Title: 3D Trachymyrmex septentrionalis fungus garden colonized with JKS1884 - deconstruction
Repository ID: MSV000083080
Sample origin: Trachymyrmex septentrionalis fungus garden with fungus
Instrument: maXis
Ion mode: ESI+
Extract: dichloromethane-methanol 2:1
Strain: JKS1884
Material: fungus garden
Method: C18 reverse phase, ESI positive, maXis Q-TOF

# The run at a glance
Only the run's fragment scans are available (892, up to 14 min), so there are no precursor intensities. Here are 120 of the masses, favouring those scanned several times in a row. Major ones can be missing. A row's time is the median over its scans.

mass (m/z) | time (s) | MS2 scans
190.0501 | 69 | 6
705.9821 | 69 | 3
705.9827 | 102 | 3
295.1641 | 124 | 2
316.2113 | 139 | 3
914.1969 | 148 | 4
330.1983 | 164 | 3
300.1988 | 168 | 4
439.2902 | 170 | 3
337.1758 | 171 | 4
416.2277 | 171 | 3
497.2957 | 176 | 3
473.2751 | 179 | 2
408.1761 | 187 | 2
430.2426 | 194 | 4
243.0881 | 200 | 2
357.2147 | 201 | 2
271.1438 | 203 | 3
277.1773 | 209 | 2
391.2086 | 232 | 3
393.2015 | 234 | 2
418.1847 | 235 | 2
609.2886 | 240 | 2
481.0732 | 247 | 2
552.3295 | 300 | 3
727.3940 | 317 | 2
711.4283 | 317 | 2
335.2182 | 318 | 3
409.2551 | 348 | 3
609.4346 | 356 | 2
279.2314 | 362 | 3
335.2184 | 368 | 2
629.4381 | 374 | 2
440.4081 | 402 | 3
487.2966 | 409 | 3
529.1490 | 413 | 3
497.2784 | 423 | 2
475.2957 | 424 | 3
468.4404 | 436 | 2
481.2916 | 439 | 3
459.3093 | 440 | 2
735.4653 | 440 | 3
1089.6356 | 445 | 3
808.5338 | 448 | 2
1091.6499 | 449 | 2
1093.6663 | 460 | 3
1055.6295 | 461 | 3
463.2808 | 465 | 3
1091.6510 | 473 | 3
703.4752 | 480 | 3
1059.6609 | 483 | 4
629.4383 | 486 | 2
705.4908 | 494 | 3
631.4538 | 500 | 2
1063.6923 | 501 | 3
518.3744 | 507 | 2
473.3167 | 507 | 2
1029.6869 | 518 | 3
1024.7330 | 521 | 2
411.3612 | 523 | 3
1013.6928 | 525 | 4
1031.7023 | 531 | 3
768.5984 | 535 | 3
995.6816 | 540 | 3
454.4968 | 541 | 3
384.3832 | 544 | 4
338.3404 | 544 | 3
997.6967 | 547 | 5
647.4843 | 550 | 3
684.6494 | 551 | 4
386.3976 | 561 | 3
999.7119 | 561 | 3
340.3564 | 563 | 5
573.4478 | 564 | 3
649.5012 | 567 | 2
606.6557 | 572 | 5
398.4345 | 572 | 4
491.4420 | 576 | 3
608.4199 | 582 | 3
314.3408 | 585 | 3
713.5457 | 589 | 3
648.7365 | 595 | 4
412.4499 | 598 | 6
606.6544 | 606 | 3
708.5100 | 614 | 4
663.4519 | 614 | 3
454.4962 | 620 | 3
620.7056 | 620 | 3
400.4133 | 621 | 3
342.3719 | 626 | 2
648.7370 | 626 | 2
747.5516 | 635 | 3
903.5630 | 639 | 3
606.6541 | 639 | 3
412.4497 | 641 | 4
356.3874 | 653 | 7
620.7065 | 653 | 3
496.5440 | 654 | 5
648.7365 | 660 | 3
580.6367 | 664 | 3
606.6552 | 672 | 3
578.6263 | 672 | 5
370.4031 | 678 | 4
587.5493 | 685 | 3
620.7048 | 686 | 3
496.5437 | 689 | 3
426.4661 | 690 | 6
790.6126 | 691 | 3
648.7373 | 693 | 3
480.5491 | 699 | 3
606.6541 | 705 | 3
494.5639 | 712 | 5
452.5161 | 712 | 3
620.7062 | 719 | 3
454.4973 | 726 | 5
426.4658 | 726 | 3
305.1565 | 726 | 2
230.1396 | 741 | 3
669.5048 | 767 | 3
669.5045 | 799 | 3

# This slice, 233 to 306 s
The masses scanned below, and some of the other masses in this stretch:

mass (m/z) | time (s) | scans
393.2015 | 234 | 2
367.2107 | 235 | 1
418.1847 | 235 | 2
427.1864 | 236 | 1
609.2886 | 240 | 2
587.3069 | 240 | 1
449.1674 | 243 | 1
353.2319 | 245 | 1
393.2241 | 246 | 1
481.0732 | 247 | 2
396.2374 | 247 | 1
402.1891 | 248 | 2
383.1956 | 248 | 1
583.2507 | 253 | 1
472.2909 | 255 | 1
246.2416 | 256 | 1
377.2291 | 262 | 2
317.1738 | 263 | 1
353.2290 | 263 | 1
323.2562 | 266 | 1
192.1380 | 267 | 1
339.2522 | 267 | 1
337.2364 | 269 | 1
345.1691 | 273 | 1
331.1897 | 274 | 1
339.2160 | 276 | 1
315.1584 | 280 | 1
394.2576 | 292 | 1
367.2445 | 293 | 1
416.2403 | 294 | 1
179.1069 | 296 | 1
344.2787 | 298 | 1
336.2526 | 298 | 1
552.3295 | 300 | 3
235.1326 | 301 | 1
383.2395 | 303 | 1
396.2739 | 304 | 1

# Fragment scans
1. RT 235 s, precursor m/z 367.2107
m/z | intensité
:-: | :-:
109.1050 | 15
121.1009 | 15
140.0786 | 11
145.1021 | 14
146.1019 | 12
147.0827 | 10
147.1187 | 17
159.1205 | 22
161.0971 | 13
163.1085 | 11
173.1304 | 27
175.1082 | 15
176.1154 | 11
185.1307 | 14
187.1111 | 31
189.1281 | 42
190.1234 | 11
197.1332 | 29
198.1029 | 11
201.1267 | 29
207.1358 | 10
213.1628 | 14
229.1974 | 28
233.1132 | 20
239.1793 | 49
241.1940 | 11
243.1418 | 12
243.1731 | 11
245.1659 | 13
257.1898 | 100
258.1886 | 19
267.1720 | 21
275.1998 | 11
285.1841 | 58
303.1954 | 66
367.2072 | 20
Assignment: Likely formula C20H30O6 ([M+H]+, ion C20H31O6+). Confidence 0.94.
Assigned peaks: m/z 121.1009 C9H13+; m/z 145.1021 C11H13+; m/z 161.0971 C11H13O+; m/z 187.1111 C13H15O+ (loss of C7H16O5); m/z 189.1281 C13H17O+ (loss of C7H14O5); m/z 197.1332 C15H17+; m/z 201.1267 C14H17O+ (loss of C6H14O5); m/z 239.1793 C18H23+; m/z 257.1898 C18H25O+ (loss of C2H6O5); m/z 275.1998 C18H27O2+ (loss of C2H4O4); m/z 285.1841 C19H25O2+; m/z 303.1954 C19H27O3+ (loss of CH2O2 + H2O)

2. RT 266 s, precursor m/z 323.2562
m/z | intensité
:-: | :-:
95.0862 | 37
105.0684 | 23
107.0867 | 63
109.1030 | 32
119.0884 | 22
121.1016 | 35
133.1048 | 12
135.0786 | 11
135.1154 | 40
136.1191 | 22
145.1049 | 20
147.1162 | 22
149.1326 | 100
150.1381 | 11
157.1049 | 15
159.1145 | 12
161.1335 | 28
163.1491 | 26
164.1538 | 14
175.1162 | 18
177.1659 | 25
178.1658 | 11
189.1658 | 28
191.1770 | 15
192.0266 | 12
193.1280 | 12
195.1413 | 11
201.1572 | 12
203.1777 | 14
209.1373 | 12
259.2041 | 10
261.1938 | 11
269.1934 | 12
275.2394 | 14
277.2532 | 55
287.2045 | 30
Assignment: Ion formula C20H35O3+; adduct and structure open. A better scan would help confirm this.

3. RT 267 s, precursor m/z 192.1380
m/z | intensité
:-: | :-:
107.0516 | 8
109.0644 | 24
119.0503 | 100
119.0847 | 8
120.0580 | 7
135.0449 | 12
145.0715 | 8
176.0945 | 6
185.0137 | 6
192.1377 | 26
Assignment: Ion formula C12H18NO+; adduct and structure open. Confidence 0.98. Likely class: Benzene and substituted derivatives. A better scan would help confirm this.
Assigned peaks: m/z 109.0644 C7H9O+ (loss of C5H9N); m/z 119.0503 C8H7O+ (loss of C4H11N); m/z 192.1377 C12H18NO+ precursor

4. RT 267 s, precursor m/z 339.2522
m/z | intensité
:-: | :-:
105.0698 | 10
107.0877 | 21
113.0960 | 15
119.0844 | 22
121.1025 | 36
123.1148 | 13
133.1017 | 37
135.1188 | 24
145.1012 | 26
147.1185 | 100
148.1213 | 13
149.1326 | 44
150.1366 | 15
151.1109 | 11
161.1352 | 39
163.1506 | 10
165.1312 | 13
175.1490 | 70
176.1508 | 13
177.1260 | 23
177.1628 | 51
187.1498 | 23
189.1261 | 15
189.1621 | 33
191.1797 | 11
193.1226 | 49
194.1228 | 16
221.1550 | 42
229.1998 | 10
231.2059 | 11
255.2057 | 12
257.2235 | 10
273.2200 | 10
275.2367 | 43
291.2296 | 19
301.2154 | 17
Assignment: Ion formula C20H35O4+; adduct and structure open. This ion alone may not settle the call.

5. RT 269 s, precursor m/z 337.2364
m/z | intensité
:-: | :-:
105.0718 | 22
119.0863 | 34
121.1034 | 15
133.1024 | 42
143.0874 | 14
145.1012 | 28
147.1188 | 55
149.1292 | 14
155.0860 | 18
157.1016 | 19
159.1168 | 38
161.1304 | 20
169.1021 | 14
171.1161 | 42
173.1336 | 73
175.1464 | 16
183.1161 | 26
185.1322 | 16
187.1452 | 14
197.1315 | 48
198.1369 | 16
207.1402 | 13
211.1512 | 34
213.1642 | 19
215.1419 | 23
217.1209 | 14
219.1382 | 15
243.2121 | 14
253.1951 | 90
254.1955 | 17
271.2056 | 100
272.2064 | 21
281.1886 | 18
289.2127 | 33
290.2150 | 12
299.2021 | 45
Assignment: Likely formula C20H32O4 ([M+H]+, ion C20H33O4+).

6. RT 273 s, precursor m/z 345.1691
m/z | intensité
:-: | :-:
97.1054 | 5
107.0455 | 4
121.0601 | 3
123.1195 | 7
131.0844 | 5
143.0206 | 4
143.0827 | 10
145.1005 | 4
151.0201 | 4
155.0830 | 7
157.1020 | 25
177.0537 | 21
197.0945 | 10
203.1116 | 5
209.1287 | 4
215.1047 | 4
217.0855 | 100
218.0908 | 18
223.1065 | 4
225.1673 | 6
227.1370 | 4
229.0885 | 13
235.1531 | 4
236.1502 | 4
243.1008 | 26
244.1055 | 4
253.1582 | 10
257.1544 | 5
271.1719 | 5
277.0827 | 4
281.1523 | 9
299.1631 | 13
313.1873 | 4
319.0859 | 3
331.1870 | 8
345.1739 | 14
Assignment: Ion formula C20H25O5+; adduct and structure open. A better scan would help confirm this. Confidence 0.98.
Assigned peaks: m/z 145.1005 C11H13+; m/z 157.1020 C12H13+ (loss of C8H12O5); m/z 217.0855 C13H13O3+ (loss of C7H12O2); m/z 243.1008 C15H15O3+ (loss of C5H10O2); m/z 253.1582 C18H21O+ (loss of C2H4O4); m/z 257.1544 C17H21O2+ (loss of C3H4O3); m/z 299.1631 C19H23O3+ (loss of CH2O2); m/z 345.1739 C20H25O5+ precursor

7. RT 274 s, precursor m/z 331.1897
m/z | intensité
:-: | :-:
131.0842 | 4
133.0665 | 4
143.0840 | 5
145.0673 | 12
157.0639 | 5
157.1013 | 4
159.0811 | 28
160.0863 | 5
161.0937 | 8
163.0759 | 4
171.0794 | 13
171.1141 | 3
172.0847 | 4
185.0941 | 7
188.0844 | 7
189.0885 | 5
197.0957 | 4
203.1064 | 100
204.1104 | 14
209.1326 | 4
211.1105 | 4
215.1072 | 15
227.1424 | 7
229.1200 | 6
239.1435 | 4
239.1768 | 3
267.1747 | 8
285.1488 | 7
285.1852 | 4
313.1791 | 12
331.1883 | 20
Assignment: [M+H]+ of C20H26O4; probably 15-Hydroxy-7-oxodehydroabietic acid, CC(C)(O)c1ccc2c(c1)C(=O)CC1C(C)(C(=O)O)CCCC21C or a near isomer. Confidence 0.72. Likely class: Prenol lipids.
Structure candidates for C20H26O4 [M+H]+, most likely first: 15-Hydroxy-7-oxodehydroabietic acid, CC(C)(O)c1ccc2c(c1)C(=O)CC1C(C)(C(=O)O)CCCC21C, p=0.32; none of these, p=0.68
Assigned peaks: m/z 159.0811 C11H11O+ (loss of C9H16O3); m/z 203.1064 C13H15O2+ (loss of C7H12O2); m/z 215.1072 C14H15O2+ (loss of C6H12O2); m/z 227.1424 C16H19O+ (loss of C4H8O3); m/z 239.1435 C17H19O+ (loss of C3H8O3); m/z 267.1747 C19H23O+ (loss of CH2O2 + H2O); m/z 285.1488 C18H21O3+ (loss of C2H6O); m/z 313.1791 C20H25O3+ (loss of H2O); m/z 331.1883 C20H27O4+ precursor

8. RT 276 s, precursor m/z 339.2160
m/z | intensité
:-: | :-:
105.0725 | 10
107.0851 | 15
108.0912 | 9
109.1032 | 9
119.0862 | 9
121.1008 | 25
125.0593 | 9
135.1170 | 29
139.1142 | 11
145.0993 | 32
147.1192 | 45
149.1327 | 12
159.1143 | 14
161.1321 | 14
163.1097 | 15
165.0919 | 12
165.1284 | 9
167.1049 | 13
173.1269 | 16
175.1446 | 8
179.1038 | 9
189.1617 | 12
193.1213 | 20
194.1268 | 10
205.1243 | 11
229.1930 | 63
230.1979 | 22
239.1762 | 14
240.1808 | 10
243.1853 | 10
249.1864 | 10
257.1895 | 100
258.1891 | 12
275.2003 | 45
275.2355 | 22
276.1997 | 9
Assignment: Ion formula C19H31O5+; adduct and structure open. A better scan would help confirm this.

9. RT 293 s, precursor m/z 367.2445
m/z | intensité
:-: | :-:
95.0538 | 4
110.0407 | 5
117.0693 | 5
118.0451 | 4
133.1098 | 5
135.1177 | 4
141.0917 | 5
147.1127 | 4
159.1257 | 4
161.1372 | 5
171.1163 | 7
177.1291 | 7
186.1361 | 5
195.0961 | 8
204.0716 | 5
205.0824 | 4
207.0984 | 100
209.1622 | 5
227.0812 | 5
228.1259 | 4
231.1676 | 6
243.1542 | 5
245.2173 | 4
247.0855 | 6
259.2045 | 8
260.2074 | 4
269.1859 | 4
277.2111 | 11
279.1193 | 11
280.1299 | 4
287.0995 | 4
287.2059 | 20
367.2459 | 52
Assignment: By mass alone: 171.1163 C13H15+, 117.0693 C9H9+. No confident formula. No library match.

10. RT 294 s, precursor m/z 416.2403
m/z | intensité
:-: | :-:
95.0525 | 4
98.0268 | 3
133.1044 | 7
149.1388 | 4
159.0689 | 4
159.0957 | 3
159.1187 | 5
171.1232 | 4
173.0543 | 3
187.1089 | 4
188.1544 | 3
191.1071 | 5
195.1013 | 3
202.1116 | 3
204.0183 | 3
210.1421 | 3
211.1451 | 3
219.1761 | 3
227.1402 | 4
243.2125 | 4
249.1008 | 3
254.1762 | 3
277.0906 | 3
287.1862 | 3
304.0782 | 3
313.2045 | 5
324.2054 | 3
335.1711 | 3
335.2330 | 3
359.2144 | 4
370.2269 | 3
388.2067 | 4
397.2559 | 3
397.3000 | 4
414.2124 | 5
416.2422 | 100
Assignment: Ion formula C22H35NNaO5+; adduct and structure open. This ion alone may not settle the call.

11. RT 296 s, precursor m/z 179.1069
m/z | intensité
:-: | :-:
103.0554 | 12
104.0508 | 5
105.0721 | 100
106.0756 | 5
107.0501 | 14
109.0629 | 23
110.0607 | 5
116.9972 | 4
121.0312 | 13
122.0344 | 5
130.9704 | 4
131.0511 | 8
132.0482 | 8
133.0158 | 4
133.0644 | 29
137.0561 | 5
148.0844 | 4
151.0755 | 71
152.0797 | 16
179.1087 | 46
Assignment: Tentative composition C11H15O2+. Possibly formed in the source.

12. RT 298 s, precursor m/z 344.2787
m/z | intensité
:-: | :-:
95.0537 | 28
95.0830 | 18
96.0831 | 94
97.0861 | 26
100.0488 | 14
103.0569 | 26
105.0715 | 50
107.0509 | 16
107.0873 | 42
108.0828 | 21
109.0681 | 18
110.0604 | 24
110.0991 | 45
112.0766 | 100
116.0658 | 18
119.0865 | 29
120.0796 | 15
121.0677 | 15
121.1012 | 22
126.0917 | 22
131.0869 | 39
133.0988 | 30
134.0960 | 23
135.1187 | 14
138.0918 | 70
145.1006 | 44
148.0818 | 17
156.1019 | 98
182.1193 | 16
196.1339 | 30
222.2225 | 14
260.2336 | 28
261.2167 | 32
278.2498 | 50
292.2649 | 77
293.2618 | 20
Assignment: Ion formula C19H38NO4+; adduct and structure open. A better scan would help confirm this.

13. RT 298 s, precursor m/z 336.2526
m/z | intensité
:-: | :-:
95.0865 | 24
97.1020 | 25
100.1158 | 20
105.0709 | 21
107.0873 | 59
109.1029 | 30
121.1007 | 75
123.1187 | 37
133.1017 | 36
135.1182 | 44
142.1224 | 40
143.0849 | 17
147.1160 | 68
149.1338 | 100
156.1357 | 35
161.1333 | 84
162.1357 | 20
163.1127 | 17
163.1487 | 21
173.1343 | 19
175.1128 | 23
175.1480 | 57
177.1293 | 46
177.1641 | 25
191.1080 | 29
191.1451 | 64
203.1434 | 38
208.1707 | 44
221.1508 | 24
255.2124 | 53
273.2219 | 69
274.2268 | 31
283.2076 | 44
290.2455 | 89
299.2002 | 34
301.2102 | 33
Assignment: Tentative composition C20H34NO3+. This ion alone may not settle the call.

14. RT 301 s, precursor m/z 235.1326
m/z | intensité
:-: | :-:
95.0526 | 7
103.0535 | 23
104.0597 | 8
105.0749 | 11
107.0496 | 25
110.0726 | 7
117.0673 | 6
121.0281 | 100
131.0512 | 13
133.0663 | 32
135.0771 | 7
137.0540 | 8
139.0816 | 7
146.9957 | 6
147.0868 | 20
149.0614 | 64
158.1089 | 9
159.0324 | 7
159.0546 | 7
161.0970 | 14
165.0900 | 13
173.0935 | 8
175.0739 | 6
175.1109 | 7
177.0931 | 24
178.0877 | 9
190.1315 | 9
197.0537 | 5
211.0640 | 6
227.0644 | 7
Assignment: Likely formula C14H18O3 ([M+H]+, ion C14H19O3+).

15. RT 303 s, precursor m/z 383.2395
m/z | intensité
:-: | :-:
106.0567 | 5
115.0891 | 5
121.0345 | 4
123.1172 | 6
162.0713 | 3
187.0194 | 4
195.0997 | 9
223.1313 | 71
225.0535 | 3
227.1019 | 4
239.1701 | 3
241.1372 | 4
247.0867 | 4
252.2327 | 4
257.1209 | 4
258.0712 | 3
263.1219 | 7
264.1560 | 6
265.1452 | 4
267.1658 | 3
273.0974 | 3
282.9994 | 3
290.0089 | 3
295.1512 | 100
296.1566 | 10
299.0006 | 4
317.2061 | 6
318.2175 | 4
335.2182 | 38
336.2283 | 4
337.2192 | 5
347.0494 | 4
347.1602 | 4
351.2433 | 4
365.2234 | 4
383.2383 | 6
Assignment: Likely formula C19H36O6 ([M+Na]+, ion C19H36NaO6+). Confidence 0.94.
Assigned peaks: m/z 123.1172 C9H15+; m/z 195.0997 C9H16NaO3+ (loss of C10H20O3); m/z 223.1313 C11H20NaO3+ (loss of C8H16O3); m/z 295.1512 C14H24NaO5+ (loss of C5H12O); m/z 335.2182 C18H32NaO4+ (loss of CH4O2); m/z 383.2383 C19H36NaO6+ precursor

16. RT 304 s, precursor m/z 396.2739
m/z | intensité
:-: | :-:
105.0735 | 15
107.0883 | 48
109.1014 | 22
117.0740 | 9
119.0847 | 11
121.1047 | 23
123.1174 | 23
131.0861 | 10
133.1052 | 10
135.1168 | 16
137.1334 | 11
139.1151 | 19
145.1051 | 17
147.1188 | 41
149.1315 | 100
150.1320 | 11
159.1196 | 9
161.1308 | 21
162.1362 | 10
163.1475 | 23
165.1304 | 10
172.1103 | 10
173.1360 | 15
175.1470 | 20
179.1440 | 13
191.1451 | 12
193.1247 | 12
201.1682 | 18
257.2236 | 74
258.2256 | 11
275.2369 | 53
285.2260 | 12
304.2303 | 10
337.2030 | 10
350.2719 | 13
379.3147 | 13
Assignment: Ion formula C22H38NO5+; adduct and structure open. A better scan would help confirm this. Much of the strong signal is not assigned to this ion.

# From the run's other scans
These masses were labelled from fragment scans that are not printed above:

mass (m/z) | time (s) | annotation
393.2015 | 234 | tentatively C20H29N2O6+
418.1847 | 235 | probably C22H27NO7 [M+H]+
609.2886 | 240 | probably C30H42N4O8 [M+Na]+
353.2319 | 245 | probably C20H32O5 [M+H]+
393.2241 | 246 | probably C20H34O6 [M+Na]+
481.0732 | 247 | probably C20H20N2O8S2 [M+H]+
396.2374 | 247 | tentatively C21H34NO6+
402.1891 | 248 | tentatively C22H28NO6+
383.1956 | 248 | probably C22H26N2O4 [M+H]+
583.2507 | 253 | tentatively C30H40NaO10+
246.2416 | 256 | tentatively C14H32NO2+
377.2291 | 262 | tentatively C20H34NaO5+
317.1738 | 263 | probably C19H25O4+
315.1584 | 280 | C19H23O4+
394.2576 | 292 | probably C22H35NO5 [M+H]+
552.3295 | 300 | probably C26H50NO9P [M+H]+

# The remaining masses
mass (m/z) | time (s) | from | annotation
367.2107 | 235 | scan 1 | probably C20H30O6 [M+H]+
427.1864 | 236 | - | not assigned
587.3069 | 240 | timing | probably [M+H]+ of the molecule that gives 609.2886 (C30H42N4O8)
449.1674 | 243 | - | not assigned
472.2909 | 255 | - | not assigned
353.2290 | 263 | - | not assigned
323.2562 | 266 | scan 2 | probably C20H35O3+
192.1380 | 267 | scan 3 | probably C12H18NO+
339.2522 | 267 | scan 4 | probably C20H35O4+
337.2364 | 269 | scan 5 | probably C20H32O4 [M+H]+
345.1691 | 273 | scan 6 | probably C20H25O5+
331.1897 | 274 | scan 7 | likely 15-Hydroxy-7-oxodehydroabietic acid or an isomer, C20H26O4 [M+H]+
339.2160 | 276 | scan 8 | probably C19H31O5+
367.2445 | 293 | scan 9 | not assigned
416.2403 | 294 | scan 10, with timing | probably [M+Na]+ of the molecule that gives 394.2576 (C22H35NO5)
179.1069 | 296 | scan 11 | tentatively C11H15O2+
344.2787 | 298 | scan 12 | probably C19H38NO4+
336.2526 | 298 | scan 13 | tentatively C20H34NO3+
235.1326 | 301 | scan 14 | probably C14H18O3 [M+H]+
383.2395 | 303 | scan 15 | probably C19H36O6 [M+Na]+
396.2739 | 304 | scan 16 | probably C22H38NO5+ (the spectrum may be mixed)

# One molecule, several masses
- At 240 s, 2 masses probably come from one molecule, C30H42N4O8: 609.2886 [M+Na]+ and 587.3069 [M+H]+.
- At 292 s, 2 masses probably come from one molecule, C22H35NO5: 394.2576 [M+H]+ and 416.2403 [M+Na]+.